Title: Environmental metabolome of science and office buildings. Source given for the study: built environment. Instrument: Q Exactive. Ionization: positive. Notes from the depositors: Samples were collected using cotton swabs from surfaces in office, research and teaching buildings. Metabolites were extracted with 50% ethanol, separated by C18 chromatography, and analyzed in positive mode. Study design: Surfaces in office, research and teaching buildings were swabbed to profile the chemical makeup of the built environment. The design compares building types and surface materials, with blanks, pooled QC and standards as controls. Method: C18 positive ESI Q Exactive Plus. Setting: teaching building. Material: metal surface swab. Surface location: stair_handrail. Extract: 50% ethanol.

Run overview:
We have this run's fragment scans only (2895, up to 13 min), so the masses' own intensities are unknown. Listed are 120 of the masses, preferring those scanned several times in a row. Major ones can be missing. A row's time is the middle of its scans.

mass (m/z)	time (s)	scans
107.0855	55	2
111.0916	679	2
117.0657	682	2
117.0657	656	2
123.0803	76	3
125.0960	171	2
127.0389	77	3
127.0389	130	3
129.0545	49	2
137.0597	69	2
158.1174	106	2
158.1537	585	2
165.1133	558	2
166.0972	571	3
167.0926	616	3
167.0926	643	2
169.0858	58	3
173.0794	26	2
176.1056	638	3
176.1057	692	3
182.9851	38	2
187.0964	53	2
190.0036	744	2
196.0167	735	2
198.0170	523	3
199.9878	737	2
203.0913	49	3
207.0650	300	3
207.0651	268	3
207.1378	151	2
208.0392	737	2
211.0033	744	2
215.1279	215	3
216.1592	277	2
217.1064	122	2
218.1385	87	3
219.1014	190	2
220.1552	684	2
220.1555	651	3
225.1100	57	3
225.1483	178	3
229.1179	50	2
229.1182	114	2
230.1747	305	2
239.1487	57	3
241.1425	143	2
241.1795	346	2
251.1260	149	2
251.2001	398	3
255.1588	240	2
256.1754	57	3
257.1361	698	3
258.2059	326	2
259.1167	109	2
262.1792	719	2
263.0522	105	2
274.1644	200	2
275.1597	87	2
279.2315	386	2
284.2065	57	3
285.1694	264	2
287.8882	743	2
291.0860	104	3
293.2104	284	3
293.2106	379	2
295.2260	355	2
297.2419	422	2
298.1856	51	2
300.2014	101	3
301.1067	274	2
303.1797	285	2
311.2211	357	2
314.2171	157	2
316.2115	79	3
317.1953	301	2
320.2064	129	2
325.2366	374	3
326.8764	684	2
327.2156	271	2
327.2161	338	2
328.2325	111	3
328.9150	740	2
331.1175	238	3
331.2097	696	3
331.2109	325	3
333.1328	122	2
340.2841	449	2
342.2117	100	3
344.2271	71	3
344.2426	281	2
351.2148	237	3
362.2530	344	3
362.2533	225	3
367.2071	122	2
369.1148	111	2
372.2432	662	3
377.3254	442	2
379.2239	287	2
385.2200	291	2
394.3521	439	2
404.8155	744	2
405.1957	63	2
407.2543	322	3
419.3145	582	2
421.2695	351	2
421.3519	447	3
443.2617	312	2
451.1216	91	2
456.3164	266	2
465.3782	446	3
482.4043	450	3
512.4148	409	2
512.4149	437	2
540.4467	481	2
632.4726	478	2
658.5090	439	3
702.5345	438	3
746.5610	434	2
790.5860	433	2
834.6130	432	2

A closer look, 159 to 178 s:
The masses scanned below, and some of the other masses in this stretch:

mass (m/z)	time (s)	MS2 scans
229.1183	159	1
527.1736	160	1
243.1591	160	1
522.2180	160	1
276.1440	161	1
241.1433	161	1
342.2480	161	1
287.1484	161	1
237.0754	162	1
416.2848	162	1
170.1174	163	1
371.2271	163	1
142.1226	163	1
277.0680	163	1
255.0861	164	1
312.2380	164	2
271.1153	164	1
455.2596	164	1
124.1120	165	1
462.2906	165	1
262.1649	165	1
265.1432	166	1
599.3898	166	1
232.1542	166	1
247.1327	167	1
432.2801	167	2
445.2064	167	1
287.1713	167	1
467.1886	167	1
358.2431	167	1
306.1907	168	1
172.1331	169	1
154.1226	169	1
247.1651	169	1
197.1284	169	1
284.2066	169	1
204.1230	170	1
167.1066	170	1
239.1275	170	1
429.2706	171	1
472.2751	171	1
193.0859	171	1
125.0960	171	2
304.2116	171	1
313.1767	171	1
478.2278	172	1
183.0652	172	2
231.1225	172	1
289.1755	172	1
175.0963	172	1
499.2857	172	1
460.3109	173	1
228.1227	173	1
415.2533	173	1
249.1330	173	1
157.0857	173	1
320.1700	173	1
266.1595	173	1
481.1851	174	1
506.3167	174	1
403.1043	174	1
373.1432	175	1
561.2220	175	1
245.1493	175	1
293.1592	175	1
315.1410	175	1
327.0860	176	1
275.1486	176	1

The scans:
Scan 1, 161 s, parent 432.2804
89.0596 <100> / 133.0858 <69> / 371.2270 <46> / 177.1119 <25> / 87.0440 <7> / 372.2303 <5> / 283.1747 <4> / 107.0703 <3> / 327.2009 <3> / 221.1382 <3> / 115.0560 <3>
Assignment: [M+NH4]+ of C18H38O10, probably Nonaethylene glycol, OCCOCCOCCOCCOCCOCCOCCOCCOCCO. (p = 0.86). Class: Organooxygen compounds.
Chance of each structure for C18H38O10 [M+NH4]+: Nonaethylene glycol, OCCOCCOCCOCCOCCOCCOCCOCCOCCO 0.86; something else 0.14
Annotated peaks: 87.0440: C4H7O2+; 89.0596: C4H9O2+ (piece *CCOCCO); 133.0858: C6H13O3+ (piece *CCOCCOCCO); 177.1119: C8H17O4+ (piece *CCOCCOCCOCCO); 283.1747: C12H27O7+ (piece *OCCOCCOCCOCCOCCOCCO); 371.2270: C16H35O9+ (piece *OCCOCCOCCOCCOCCOCCOCCOCCO)

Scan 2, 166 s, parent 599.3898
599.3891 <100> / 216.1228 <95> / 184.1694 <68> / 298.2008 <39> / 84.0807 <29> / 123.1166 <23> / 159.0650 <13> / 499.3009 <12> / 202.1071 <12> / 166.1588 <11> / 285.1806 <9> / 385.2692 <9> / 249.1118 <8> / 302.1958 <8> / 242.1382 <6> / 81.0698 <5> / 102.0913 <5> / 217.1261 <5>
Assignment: Best ion formula, uncertain: C31H55N2O9+. (p = 0.67).
Annotated peaks: 81.0698: C6H9+; 84.0807: C5H10N+; 102.0913: C5H12NO+; 123.1166: C9H15+; 159.0650: C7H11O4+; 166.1588: C11H20N+; 184.1694: C11H22NO+; 202.1071: C9H16NO4+; 216.1228: C10H18NO4+; 242.1382: C12H20NO4+; 249.1118: C14H17O4+; 285.1806: C14H25N2O4+; 298.2008: C16H28NO4+; 302.1958: C15H28NO5+; 385.2692: C20H37N2O5+; 499.3009: C25H43N2O8+ (C6H12O lost); 599.3891: C31H55N2O9+ precursor

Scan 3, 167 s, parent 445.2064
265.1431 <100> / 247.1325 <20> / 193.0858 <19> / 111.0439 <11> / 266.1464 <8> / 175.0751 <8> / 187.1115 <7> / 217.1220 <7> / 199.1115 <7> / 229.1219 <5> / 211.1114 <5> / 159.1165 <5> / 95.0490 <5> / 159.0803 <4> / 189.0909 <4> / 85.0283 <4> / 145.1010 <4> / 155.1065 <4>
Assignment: Level 2: C21H32O10 | [M+H]+ | CC(C=CC1(O)C2(C)COC1(C)CC(OC1OC(CO)C(O)C(O)C1O)C2)=CC(=O)O Isomers are not excluded. Belongs to Lipids and lipid-like molecules / Prenol lipids.
Annotated peaks: 85.0283: C4H5O2+; 95.0490: C6H7O+; 111.0439: C6H7O2+; 145.1010: C11H13+; 159.0803: C11H11O+; 159.1165: C12H15+; 175.0751: C11H11O2+; 187.1115: C13H15O+; 189.0909: C12H13O2+; 193.0858: C11H13O3+; 199.1115: C14H15O+; 211.1114: C15H15O+; 217.1220: C14H17O2+; 229.1219: C15H17O2+; 247.1325: C15H19O3+ (C6H14O7 lost); 265.1431: C15H21O4+ (C6H12O6 lost)

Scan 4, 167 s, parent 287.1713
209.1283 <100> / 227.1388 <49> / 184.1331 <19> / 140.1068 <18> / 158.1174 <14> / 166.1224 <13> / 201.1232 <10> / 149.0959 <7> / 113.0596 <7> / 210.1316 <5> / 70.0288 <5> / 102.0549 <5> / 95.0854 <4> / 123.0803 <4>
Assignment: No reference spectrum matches. Ranked ion formulas (unconfirmed): C12H23N4O4+, score 0.38. Fragments with one fitting formula: 166.1224 C10H16NO+, 158.1174 C8H16NO2+, 149.0959 C10H13O+, 140.1068 C8H14NO+, 113.0596 C6H9O2+, 70.0288 C3H4NO+.

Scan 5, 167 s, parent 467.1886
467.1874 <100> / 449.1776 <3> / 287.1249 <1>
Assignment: Elutes with scan 3, and the two masses fit one molecule, C21H32O10, as [M+H]+ there and [M+Na]+ here. So this ion is probably C21H32NaO10+.
Annotated peaks: 287.1249: C15H20NaO4+ (C6H12O6 lost); 449.1776: C21H30NaO9+ (H2O lost); 467.1874: C21H32NaO10+ precursor

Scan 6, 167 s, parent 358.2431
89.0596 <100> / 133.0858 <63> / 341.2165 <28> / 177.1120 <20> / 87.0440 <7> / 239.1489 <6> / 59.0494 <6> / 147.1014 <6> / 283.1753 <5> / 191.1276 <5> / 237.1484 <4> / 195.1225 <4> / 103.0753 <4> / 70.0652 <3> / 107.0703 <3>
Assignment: Ion C15H36NO8+, likely [M+NH4]+ of C15H32O8; structure open. (p = 0.98). Class: Organooxygen compounds.
Annotated peaks: 59.0494: C3H7O+; 87.0440: C4H7O2+; 89.0596: C4H9O2+; 133.0858: C6H13O3+; 147.1014: C7H15O3+; 177.1120: C8H17O4+; 191.1276: C9H19O4+; 239.1489: C10H23O6+ (C5H13NO2 lost); 283.1753: C12H27O7+ (C3H9NO lost); 341.2165: C15H33O8+ (NH3 lost)

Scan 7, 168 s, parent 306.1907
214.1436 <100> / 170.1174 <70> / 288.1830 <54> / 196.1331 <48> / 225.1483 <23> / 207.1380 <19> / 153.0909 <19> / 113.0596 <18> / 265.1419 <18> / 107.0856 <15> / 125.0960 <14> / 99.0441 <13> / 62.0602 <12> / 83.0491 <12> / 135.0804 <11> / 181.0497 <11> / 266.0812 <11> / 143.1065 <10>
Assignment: Ion C14H28NO6+, likely [M+H]+ of C14H27NO6; structure open. (p = 0.86).
Chance of each structure for C14H27NO6 [M+H]+: O=C(CCCCCCCC(=O)OCC(O)CO)NCCO (in silico) 0.19; something else 0.81
Annotated peaks: 62.0602: C2H8NO+; 83.0491: C5H7O+; 99.0441: C5H7O2+; 107.0856: C8H11+; 113.0596: C6H9O2+ (C8H19NO4 lost); 125.0960: C8H13O+ (C6H15NO5 lost); 135.0804: C9H11O+; 143.1065: C8H15O2+ (C6H13NO4 lost); 153.0909: C9H13O2+; 170.1174: C9H16NO2+ (C5H12O4 lost); 196.1331: C11H18NO2+; 207.1380: C13H19O2+; 214.1436: C11H20NO3+ (C3H8O3 lost); 225.1483: C13H21O3+

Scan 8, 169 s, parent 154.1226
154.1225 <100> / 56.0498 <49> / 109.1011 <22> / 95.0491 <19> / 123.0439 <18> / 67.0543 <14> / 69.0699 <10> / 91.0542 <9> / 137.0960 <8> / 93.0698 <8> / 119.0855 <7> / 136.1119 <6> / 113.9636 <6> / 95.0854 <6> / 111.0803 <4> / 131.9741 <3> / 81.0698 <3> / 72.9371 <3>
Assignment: Ion formula C9H16NO+; adduct and structure open. (p = 1.00).
Annotated peaks: 56.0498: C3H6N+ (C6H10O lost); 67.0543: C5H7+ (C4H9NO lost); 69.0699: C5H9+ (C4H7NO lost); 81.0698: C6H9+ (C3H7NO lost); 91.0542: C7H7+; 93.0698: C7H9+ (C2H7NO lost); 95.0491: C6H7O+ (C3H9N lost); 95.0854: C7H11+ (C2H5NO lost); 109.1011: C8H13+ (CH3NO lost); 111.0803: C7H11O+ (C2H5N lost); 119.0855: C9H11+ (H2O + NH3 lost); 136.1119: C9H14N+ (H2O lost); 137.0960: C9H13O+ (NH3 lost); 154.1225: C9H16NO+ precursor

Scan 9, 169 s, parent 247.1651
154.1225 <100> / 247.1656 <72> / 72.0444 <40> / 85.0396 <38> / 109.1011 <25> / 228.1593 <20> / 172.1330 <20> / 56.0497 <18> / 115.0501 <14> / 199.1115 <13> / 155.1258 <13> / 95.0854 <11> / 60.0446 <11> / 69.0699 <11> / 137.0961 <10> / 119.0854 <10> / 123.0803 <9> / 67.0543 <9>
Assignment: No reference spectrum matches. Ranked ion formulas (unconfirmed): C11H23N2O4+, score 0.43. Neutral losses: C2H5NO2 to 172.1330. Fragments with one fitting formula: 172.1330 C9H18NO2+, 154.1225 C9H16NO+, 137.0961 C9H13O+, 123.0803 C8H11O+, 115.0501 C4H7N2O2+, 109.1011 C8H13+, 95.0854 C7H11+, 85.0396 C3H5N2O+, 72.0444 C3H6NO+, 69.0699 C5H9+, 67.0543 C5H7+, 60.0446 C2H6NO+, 56.0497 C3H6N+.

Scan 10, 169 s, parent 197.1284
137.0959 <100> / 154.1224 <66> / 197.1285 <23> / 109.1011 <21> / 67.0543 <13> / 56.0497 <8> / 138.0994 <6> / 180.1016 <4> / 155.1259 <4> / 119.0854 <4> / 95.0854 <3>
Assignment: Ion C10H17N2O2+, likely [M+H]+ of C10H16N2O2; structure open. (p = 0.84).
Annotated peaks: 56.0497: C3H6N+ (C7H11NO2 lost); 67.0543: C5H7+ (C5H10N2O2 lost); 109.1011: C8H13+ (C2H4N2O2 lost); 137.0959: C9H13O+ (CH4N2O lost); 154.1224: C9H16NO+ (HNCO lost); 180.1016: C10H14NO2+ (NH3 lost); 197.1285: C10H17N2O2+ precursor

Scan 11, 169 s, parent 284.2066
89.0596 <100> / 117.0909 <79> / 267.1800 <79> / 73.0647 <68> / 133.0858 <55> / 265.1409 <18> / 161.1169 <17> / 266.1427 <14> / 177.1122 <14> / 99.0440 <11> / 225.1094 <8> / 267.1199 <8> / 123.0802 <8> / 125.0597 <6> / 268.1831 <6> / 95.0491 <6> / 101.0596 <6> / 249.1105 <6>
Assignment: Tentatively 3,6,9,12,15-Pentaoxaheptadecan-1-ol, CCOCCOCCOCCOCCOCCO (C12H26O6, [M+NH4]+). (p = 0.58). Class: Organooxygen compounds.
Chance of each structure for C12H26O6 [M+NH4]+: 3,6,9,12,15-Pentaoxaheptadecan-1-ol, CCOCCOCCOCCOCCOCCO 0.58; something else 0.42
Annotated peaks: 73.0647: C4H9O+; 89.0596: C4H9O2+; 95.0491: C6H7O+; 99.0440: C5H7O2+; 101.0596: C5H9O2+; 117.0909: C6H13O2+; 123.0802: C8H11O+; 125.0597: C7H9O2+; 133.0858: C6H13O3+; 267.1800: C12H27O6+ (NH3 lost)

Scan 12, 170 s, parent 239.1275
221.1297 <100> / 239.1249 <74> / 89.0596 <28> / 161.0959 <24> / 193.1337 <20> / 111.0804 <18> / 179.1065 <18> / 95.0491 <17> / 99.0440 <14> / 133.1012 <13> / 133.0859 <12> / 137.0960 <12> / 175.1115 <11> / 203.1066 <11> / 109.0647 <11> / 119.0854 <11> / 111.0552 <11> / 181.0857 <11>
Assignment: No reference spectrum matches. No formula scored well. Neutral losses: 2 H2O to 203.1066, C2H4O2 to 179.1065, CH2O2 + H2O to 175.1115. Fragments with one fitting formula: 137.0960 C9H13O+, 133.1012 C10H13+, 133.0859 C6H13O3+, 119.0854 C9H11+, 111.0804 C7H11O+, 109.0647 C7H9O+, 99.0440 C5H7O2+, 95.0491 C6H7O+, 89.0596 C4H9O2+. Often a marker: 89.0596 (polyethylene glycol unit); isomers are possible.

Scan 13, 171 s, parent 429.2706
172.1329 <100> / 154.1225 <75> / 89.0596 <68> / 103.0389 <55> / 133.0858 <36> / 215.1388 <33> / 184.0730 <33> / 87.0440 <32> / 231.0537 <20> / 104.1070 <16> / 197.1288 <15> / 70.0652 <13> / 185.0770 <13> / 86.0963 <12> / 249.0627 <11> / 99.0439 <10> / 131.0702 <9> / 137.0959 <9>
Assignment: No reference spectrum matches. Ranked ion formulas (unconfirmed): C20H37N4O6+, score 0.16. Fragments with one fitting formula: 172.1329 C9H18NO2+, 154.1225 C9H16NO+, 137.0959 C9H13O+, 133.0858 C6H13O3+, 131.0702 C6H11O3+, 104.1070 C5H14NO+, 103.0389 C4H7O3+, 99.0439 C5H7O2+, 89.0596 C4H9O2+, 87.0440 C4H7O2+, 86.0963 C5H12N+, 70.0652 C4H8N+. Often a marker: 133.0858 (polyethylene glycol unit), 104.1070 (choline), 89.0596 (polyethylene glycol unit); isomers are possible.

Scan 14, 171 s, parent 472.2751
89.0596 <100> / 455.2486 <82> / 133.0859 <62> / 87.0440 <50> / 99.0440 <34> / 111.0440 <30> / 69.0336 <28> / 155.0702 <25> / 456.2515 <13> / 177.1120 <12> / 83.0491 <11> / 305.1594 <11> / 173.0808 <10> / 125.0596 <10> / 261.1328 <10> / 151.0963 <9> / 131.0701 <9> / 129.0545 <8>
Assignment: Ion C20H42NO11+, likely [M+NH4]+ of C20H38O11; structure open. (p = 0.96).
Chance of each structure for C20H38O11 [M+NH4]+: OCCOCCOCCOCCOC1COC2C(OCCOCCOCCO)COC12 (in silico) 0.12; OCCOCCOCCOCCOC=COC=COCCOCCOCCOCCO (in silico) 0.03; something else 0.85
Annotated peaks: 69.0336: C4H5O+; 83.0491: C5H7O+; 87.0440: C4H7O2+; 89.0596: C4H9O2+; 99.0440: C5H7O2+; 111.0440: C6H7O2+; 125.0596: C7H9O2+; 129.0545: C6H9O3+; 131.0701: C6H11O3+; 133.0859: C6H13O3+; 151.0963: C6H15O4+; 155.0702: C8H11O3+; 173.0808: C8H13O4+; 177.1120: C8H17O4+; 455.2486: C20H39O11+ (NH3 lost)

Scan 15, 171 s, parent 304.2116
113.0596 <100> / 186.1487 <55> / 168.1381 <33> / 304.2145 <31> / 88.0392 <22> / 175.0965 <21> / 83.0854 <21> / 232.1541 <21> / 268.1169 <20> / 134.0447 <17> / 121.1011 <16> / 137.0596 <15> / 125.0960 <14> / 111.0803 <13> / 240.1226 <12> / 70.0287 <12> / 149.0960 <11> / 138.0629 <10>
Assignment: Ion C15H30NO5+, likely [M]+ of C15H30NO5; structure open. This scan alone may not settle the call. (p = 0.72).
Chance of each structure for C15H30NO5 [M]+: C[N+](C)(CCO)CCOC(=O)CCCCCCCC(=O)O (in silico) 0.13; something else 0.87
Annotated peaks: 70.0287: C3H4NO+; 83.0854: C6H11+; 88.0392: C3H6NO2+; 111.0803: C7H11O+ (C8H19NO4 lost); 113.0596: C6H9O2+ (C9H21NO3 lost); 121.1011: C9H13+; 125.0960: C8H13O+ (C7H17NO4 lost); 134.0447: C4H8NO4+ (C11H22O lost); 137.0596: C8H9O2+; 149.0960: C10H13O+; 168.1381: C10H18NO+ (C5H12O4 lost); 175.0965: C8H15O4+ (C7H15NO lost); 186.1487: C10H20NO2+ (C5H10O3 lost); 232.1541: C11H22NO4+ (C4H8O lost); 304.2145: C15H30NO5+ precursor

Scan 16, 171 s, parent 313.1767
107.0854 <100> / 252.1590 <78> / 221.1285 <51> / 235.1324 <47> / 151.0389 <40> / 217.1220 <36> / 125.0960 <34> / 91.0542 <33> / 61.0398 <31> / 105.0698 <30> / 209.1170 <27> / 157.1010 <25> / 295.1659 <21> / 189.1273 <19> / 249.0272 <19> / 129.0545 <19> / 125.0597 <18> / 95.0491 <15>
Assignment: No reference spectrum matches. No formula scored well. Neutral losses: H2O to 295.1659. Fragments with one fitting formula: 157.1010 C12H13+, 129.0545 C6H9O3+, 125.0960 C8H13O+, 125.0597 C7H9O2+, 107.0854 C8H11+, 105.0698 C8H9+, 95.0491 C6H7O+, 91.0542 C7H7+. Often a marker: 91.0542 (benzyl or tropylium); isomers are possible.

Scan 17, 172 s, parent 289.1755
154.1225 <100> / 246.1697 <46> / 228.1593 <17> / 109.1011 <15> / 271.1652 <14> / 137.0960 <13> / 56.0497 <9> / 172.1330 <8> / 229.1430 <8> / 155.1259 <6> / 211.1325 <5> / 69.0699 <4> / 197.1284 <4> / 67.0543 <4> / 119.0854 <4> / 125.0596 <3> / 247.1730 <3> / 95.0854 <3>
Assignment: Ion C13H25N2O5+, likely [M+H]+ of C13H24N2O5; structure open. (p = 0.90).
Annotated peaks: 56.0497: C3H6N+; 67.0543: C5H7+; 69.0699: C5H9+; 109.1011: C8H13+ (C5H12N2O5 lost); 137.0960: C9H13O+ (C4H12N2O4 lost); 154.1225: C9H16NO+ (C4H9NO4 lost); 172.1330: C9H18NO2+ (C4H7NO3 lost); 197.1284: C10H17N2O2+ (C3H8O3 lost); 211.1325: C12H19O3+ (CH6N2O2 lost); 228.1593: C12H22NO3+ (CH3NO2 lost); 229.1430: C12H21O4+ (CH4N2O lost); 246.1697: C12H24NO4+ (HNCO lost); 271.1652: C13H23N2O4+ (H2O lost)

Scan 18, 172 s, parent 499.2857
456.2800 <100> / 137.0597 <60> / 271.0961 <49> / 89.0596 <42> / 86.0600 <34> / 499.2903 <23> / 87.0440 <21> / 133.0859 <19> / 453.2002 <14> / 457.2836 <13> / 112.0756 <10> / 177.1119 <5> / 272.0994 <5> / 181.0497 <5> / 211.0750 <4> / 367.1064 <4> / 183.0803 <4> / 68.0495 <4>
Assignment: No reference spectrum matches. No formula scored well. Neutral losses: HNCO to 456.2800. Fragments with one fitting formula: 137.0597 C8H9O2+, 133.0859 C6H13O3+, 112.0756 C6H10NO+, 89.0596 C4H9O2+, 87.0440 C4H7O2+, 86.0600 C4H8NO+. Often a marker: 133.0859 (polyethylene glycol unit), 89.0596 (polyethylene glycol unit); isomers are possible.

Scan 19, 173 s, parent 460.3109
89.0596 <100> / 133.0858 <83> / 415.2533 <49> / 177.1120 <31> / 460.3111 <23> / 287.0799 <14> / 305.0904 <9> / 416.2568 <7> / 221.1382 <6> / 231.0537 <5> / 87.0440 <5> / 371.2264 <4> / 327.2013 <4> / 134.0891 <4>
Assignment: Tentatively PEG-10EO, CCOCCOCCOCCOCCOCCOCCOCCOCCOCCO (C20H42O10, [M+NH4]+). (p = 0.54). Class: Organooxygen compounds.
Chance of each structure for C20H42O10 [M+NH4]+: PEG-10EO, CCOCCOCCOCCOCCOCCOCCOCCOCCOCCO 0.54; something else 0.46
Annotated peaks: 87.0440: C4H7O2+; 89.0596: C4H9O2+; 133.0858: C6H13O3+; 177.1120: C8H17O4+; 221.1382: C10H21O5+; 415.2533: C18H39O10+ (C2H7N lost); 460.3111: C20H46NO10+ precursor

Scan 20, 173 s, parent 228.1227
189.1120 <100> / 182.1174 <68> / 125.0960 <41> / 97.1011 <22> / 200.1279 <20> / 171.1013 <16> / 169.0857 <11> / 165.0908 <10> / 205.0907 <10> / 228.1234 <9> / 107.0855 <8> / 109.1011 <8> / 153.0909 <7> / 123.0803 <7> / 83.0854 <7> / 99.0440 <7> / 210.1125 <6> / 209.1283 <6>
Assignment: Ion formula C11H18NO4+; adduct and structure open. (p = 0.99).
Annotated peaks: 83.0854: C6H11+ (C5H7NO4 lost); 97.1011: C7H13+ (C4H5NO4 lost); 99.0440: C5H7O2+ (C6H11NO2 lost); 107.0855: C8H11+ (C3H7NO4 lost); 109.1011: C8H13+ (C3H5NO4 lost); 123.0803: C8H11O+ (C3H7NO3 lost); 125.0960: C8H13O+ (C3H5NO3 lost); 153.0909: C9H13O2+ (C2H5NO2 lost); 165.0908: C10H13O2+ (CH5NO2 lost); 169.0857: C9H13O3+ (C2H5NO lost); 171.1013: C9H15O3+ (C2H3NO lost); 182.1174: C10H16NO2+ (CH2O2 lost); 189.1120: C9H17O4+ (C2HN lost); 200.1279: C10H18NO3+ (CO lost); 210.1125: C11H16NO3+ (H2O lost); 228.1234: C11H18NO4+ precursor

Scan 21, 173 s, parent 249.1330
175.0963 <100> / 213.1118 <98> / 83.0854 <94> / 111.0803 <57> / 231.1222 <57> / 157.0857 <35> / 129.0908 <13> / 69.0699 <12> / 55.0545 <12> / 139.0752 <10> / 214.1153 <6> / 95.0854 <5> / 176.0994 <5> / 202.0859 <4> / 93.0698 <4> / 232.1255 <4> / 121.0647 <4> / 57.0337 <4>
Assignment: A weak lead: MG 8:1;O2, C11H20O6, [M+H]+. (p = 0.57).
Annotated peaks: 55.0545: C4H7+ (C7H14O6 lost); 69.0699: C5H9+ (C6H12O6 lost); 83.0854: C6H11+ (C5H10O6 lost); 93.0698: C7H9+; 95.0854: C7H11+ (C4H10O6 lost); 111.0803: C7H11O+ (C4H10O5 lost); 129.0908: C7H13O2+ (C4H8O4 lost); 139.0752: C8H11O2+; 157.0857: C8H13O3+ (C3H8O3 lost); 175.0963: C8H15O4+ (C3H6O2 lost); 213.1118: C11H17O4+ (2 H2O lost); 231.1222: C11H19O5+ (H2O lost)

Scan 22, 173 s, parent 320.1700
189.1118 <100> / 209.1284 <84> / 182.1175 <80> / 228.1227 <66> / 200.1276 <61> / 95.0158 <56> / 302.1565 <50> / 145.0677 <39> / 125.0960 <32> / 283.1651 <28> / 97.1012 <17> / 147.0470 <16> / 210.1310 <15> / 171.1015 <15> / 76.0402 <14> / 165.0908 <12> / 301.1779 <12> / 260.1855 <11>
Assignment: Ion C14H26NO7+, likely [M+H]+ of C14H25NO7; structure open. (p = 0.98). Class: Carboxylic acids and derivatives.
Chance of each structure for C14H25NO7 [M+H]+: O=C(O)CNC(=O)CCCCCCCC(=O)OCC(O)CO (in silico) 0.18; something else 0.82
Annotated peaks: 76.0402: C2H6NO2+; 97.1012: C7H13+; 125.0960: C8H13O+ (C6H13NO6 lost); 165.0908: C10H13O2+; 171.1015: C9H15O3+ (C5H11NO4 lost); 182.1175: C10H16NO2+ (C4H10O5 lost); 189.1118: C9H17O4+ (C5H9NO3 lost); 200.1276: C10H18NO3+ (C4H8O4 lost); 228.1227: C11H18NO4+ (C3H8O3 lost)

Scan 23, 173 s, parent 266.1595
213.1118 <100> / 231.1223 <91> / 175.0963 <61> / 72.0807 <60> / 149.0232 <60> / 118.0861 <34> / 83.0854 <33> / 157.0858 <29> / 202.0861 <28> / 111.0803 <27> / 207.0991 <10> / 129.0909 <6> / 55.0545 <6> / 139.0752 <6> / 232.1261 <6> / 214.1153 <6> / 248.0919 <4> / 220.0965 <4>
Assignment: Appears at about the same time as scan 21, and together they fit one molecule, C11H20O6, as [M+H]+ there and [M+NH4]+ here. So this ion is probably C11H24NO6+.
Annotated peaks: 55.0545: C4H7+; 83.0854: C6H11+ (C5H13NO6 lost); 111.0803: C7H11O+; 129.0909: C7H13O2+ (C4H11NO4 lost); 139.0752: C8H11O2+; 157.0858: C8H13O3+; 175.0963: C8H15O4+ (C3H9NO2 lost); 213.1118: C11H17O4+ (2 H2O + NH3 lost); 231.1223: C11H19O5+ (H2O + NH3 lost)

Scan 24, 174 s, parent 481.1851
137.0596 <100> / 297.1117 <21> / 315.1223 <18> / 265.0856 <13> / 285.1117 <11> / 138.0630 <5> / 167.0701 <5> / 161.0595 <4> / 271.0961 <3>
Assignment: Best ion formula, uncertain: C27H29O8+. (p = 0.86).
Annotated peaks: 137.0596: C8H9O2+; 167.0701: C9H11O3+; 265.0856: C17H13O3+; 285.1117: C17H17O4+ (C10H12O4 lost); 297.1117: C18H17O4+ (C9H12O4 lost); 315.1223: C18H19O5+ (C9H10O3 lost)

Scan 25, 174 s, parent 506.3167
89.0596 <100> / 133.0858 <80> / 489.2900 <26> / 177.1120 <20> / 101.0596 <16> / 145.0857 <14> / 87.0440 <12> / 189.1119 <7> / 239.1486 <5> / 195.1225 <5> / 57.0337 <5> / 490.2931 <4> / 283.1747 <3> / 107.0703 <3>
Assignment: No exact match. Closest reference: dodecaethylene glycol, OCCOCCOCCOCCOCCOCCOCCOCCOCCOCCOCCOCCO ([M+NH4]+ 564.3590), shifted by -58.0419 (-C3H6O). Likely C21H44O12, observed as [M+NH4]+. The scaffold is a hypothesis.
Annotated peaks: 87.0440: C4H7O2+; 89.0596: C4H9O2+; 133.0858: C6H13O3+; 177.1120: C8H17O4+; 489.2900: C21H45O12+ (NH3 lost)

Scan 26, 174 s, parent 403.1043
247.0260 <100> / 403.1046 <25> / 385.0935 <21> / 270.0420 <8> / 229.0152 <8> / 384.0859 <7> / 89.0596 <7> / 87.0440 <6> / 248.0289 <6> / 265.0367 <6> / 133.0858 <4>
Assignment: Likely iron adduct ion: FeC16H27O8+. (p = 0.64)

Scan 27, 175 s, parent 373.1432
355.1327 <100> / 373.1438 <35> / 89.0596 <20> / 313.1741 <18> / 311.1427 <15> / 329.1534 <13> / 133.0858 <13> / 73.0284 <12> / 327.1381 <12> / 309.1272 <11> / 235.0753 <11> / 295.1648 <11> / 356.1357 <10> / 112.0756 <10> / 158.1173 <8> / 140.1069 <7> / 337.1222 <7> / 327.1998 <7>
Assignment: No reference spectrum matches. Ranked ion formulas (unconfirmed): C16H25N2O6S+, score 0.15. Neutral losses: H2O to 355.1327, CO2 to 329.1534, CH2O2 to 327.1381, CH2O2 + H2O to 309.1272. Fragments with one fitting formula: 158.1173 C8H16NO2+, 140.1069 C8H14NO+, 133.0858 C6H13O3+, 112.0756 C6H10NO+, 89.0596 C4H9O2+, 73.0284 C3H5O2+. Often a marker: 89.0596 (polyethylene glycol unit); isomers are possible.

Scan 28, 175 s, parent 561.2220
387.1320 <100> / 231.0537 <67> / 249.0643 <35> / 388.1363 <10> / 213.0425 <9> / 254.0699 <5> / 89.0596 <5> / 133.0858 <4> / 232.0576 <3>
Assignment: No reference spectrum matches. Ranked ion formulas (unconfirmed): C23H37N4O10S+, score 0.10.

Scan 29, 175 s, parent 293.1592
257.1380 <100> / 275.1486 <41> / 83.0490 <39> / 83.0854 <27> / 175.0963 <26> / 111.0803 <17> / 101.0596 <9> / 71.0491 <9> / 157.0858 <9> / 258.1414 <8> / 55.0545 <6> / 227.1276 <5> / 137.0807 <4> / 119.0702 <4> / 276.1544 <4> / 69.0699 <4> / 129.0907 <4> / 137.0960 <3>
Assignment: Ion C13H25O7+, likely [M+H]+ of C13H24O7; structure open. (p = 1.00).
Annotated peaks: 55.0545: C4H7+; 69.0699: C5H9+; 71.0491: C4H7O+; 83.0490: C5H7O+; 83.0854: C6H11+; 101.0596: C5H9O2+ (C8H16O5 lost); 111.0803: C7H11O+ (C6H14O6 lost); 119.0702: C5H11O3+ (C8H14O4 lost); 137.0807: C5H13O4+ (C8H12O3 lost); 157.0858: C8H13O3+ (C5H12O4 lost); 175.0963: C8H15O4+ (C5H10O3 lost); 227.1276: C12H19O4+; 257.1380: C13H21O5+ (2 H2O lost); 275.1486: C13H23O6+ (H2O lost)

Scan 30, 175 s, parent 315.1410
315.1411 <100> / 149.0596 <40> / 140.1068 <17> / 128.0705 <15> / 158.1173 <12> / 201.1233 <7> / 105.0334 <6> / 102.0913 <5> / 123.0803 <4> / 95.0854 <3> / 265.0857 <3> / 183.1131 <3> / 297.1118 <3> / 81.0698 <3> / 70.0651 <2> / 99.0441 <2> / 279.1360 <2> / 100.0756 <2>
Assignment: Comes out with scan 29, and together they fit one molecule, C13H24O7, as [M+H]+ there and [M+Na]+ here. That would make the ion C13H24NaO7+.

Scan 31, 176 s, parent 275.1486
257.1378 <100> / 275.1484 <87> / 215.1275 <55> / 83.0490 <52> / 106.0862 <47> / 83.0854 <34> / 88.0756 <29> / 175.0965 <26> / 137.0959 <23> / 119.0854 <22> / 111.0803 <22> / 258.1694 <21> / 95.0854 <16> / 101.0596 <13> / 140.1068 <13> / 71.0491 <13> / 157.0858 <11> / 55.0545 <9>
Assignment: Comes out with scan 29, and together they fit one molecule, C13H24O7, as [M+H]+ there and [M+H-H2O]+ here. That would make the ion C13H23O6+.
Annotated peaks: 55.0545: C4H7+; 71.0491: C4H7O+; 83.0490: C5H7O+ (C8H16O5 lost); 83.0854: C6H11+ (C7H12O6 lost); 95.0854: C7H11+ (C6H12O6 lost); 101.0596: C5H9O2+ (C8H14O4 lost); 111.0803: C7H11O+ (C6H12O5 lost); 119.0854: C9H11+; 137.0959: C9H13O+ (C4H10O5 lost); 157.0858: C8H13O3+ (C5H10O3 lost); 175.0965: C8H15O4+ (C5H8O2 lost); 215.1275: C11H19O4+ (C2H4O2 lost); 257.1378: C13H21O5+ (H2O lost); 275.1484: C13H23O6+ precursor

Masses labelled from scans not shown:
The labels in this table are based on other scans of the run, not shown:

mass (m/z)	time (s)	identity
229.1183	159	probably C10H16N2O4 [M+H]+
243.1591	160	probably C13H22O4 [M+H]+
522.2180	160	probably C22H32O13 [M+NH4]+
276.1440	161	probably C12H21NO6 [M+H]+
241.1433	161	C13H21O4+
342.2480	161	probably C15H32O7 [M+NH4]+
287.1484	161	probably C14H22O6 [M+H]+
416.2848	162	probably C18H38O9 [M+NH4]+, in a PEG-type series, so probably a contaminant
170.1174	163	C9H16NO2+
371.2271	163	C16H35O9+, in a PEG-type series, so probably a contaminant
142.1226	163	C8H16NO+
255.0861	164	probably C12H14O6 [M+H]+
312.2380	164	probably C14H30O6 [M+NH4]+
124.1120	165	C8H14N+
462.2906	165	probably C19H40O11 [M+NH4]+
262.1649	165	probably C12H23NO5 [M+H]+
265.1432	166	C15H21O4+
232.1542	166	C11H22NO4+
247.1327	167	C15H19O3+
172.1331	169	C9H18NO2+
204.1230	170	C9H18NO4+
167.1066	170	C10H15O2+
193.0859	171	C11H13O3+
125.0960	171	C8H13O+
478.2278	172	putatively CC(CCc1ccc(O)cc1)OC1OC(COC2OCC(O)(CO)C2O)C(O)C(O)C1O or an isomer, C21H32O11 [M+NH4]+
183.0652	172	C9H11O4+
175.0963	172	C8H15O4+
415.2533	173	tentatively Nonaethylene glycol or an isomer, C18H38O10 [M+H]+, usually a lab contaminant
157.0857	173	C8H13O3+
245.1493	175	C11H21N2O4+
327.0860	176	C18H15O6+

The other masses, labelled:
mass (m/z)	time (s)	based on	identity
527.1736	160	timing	probably [M+Na]+ of the molecule that gives 522.2180 (C22H32O13)
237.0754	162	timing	probably [M+H-H2O]+ of the molecule that gives 255.0861 (C12H14O6)
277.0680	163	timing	probably [M+Na]+ of the molecule that gives 255.0861 (C12H14O6)
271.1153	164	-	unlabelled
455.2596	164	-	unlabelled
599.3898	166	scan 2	tentatively C31H55N2O9+
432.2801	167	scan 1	likely Nonaethylene glycol, C18H38O10 [M+NH4]+, usually a lab contaminant
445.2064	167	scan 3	putatively CC(C=CC1(O)C2(C)COC1(C)CC(OC1OC(CO)C(O)C(O)C1O)C2)=CC(=O)O or an isomer, C21H32O10 [M+H]+
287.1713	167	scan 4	unlabelled
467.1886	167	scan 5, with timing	probably [M+Na]+ of the molecule that gives 445.2064 (C21H32O10)
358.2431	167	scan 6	probably C15H32O8 [M+NH4]+
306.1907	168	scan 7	probably C14H27NO6 [M+H]+
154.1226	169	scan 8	C9H16NO+
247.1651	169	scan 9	unlabelled
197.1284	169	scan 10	probably C10H16N2O2 [M+H]+
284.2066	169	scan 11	tentatively 3,6,9,12,15-Pentaoxaheptadecan-1-ol, C12H26O6 [M+NH4]+, usually a lab contaminant
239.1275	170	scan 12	unlabelled
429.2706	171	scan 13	unlabelled
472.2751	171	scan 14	probably C20H38O11 [M+NH4]+
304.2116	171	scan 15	probably C15H30NO5 [M]+
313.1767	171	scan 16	unlabelled
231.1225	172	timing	probably [M+H-H2O]+ of the molecule that gives 249.1330 (tentatively MG 8:1;O2)
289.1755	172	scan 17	probably C13H24N2O5 [M+H]+
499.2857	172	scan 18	unlabelled
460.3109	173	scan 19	tentatively PEG-10EO, C20H42O10 [M+NH4]+, usually a lab contaminant
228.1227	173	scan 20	C11H18NO4+
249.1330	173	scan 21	tentatively MG 8:1;O2, C11H20O6 [M+H]+
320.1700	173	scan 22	probably C14H25NO7 [M+H]+
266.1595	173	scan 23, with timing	probably [M+NH4]+ of the molecule that gives 249.1330 (tentatively MG 8:1;O2)
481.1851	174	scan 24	tentatively C27H29O8+
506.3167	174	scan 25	probably C21H44O12 [M+NH4]+
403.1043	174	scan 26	probably an iron adduct ion
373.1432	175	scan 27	unlabelled
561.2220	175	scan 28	unlabelled
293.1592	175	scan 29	probably C13H24O7 [M+H]+
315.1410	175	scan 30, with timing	probably [M+Na]+ of the molecule that gives 293.1592 (C13H24O7)
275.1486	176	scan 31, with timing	probably [M+H-H2O]+ of the molecule that gives 293.1592 (C13H24O7)

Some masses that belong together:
- At 160 s, 2 masses probably come from one molecule, C22H32O13: 522.2180 [M+NH4]+ and 527.1736 [M+Na]+.
- At 164 s, 3 masses probably come from one molecule, C12H14O6: 255.0861 [M+H]+, 277.0680 [M+Na]+ and 237.0754 [M+H-H2O]+.
- At 167 s, 2 masses probably come from one molecule, putatively CC(C=CC1(O)C2(C)COC1(C)CC(OC1OC(CO)C(O)C(O)C1O)C2)=CC(=O)O or an isomer (C21H32O10): 445.2064 [M+H]+ and 467.1886 [M+Na]+.
- At 173 s, 3 masses probably come from one molecule, tentatively MG 8:1;O2 (C11H20O6): 249.1330 [M+H]+, 266.1595 [M+NH4]+ and 231.1225 [M+H-H2O]+.
- At 175 s, 3 masses probably come from one molecule, C13H24O7: 293.1592 [M+H]+, 315.1410 [M+Na]+ and 275.1486 [M+H-H2O]+.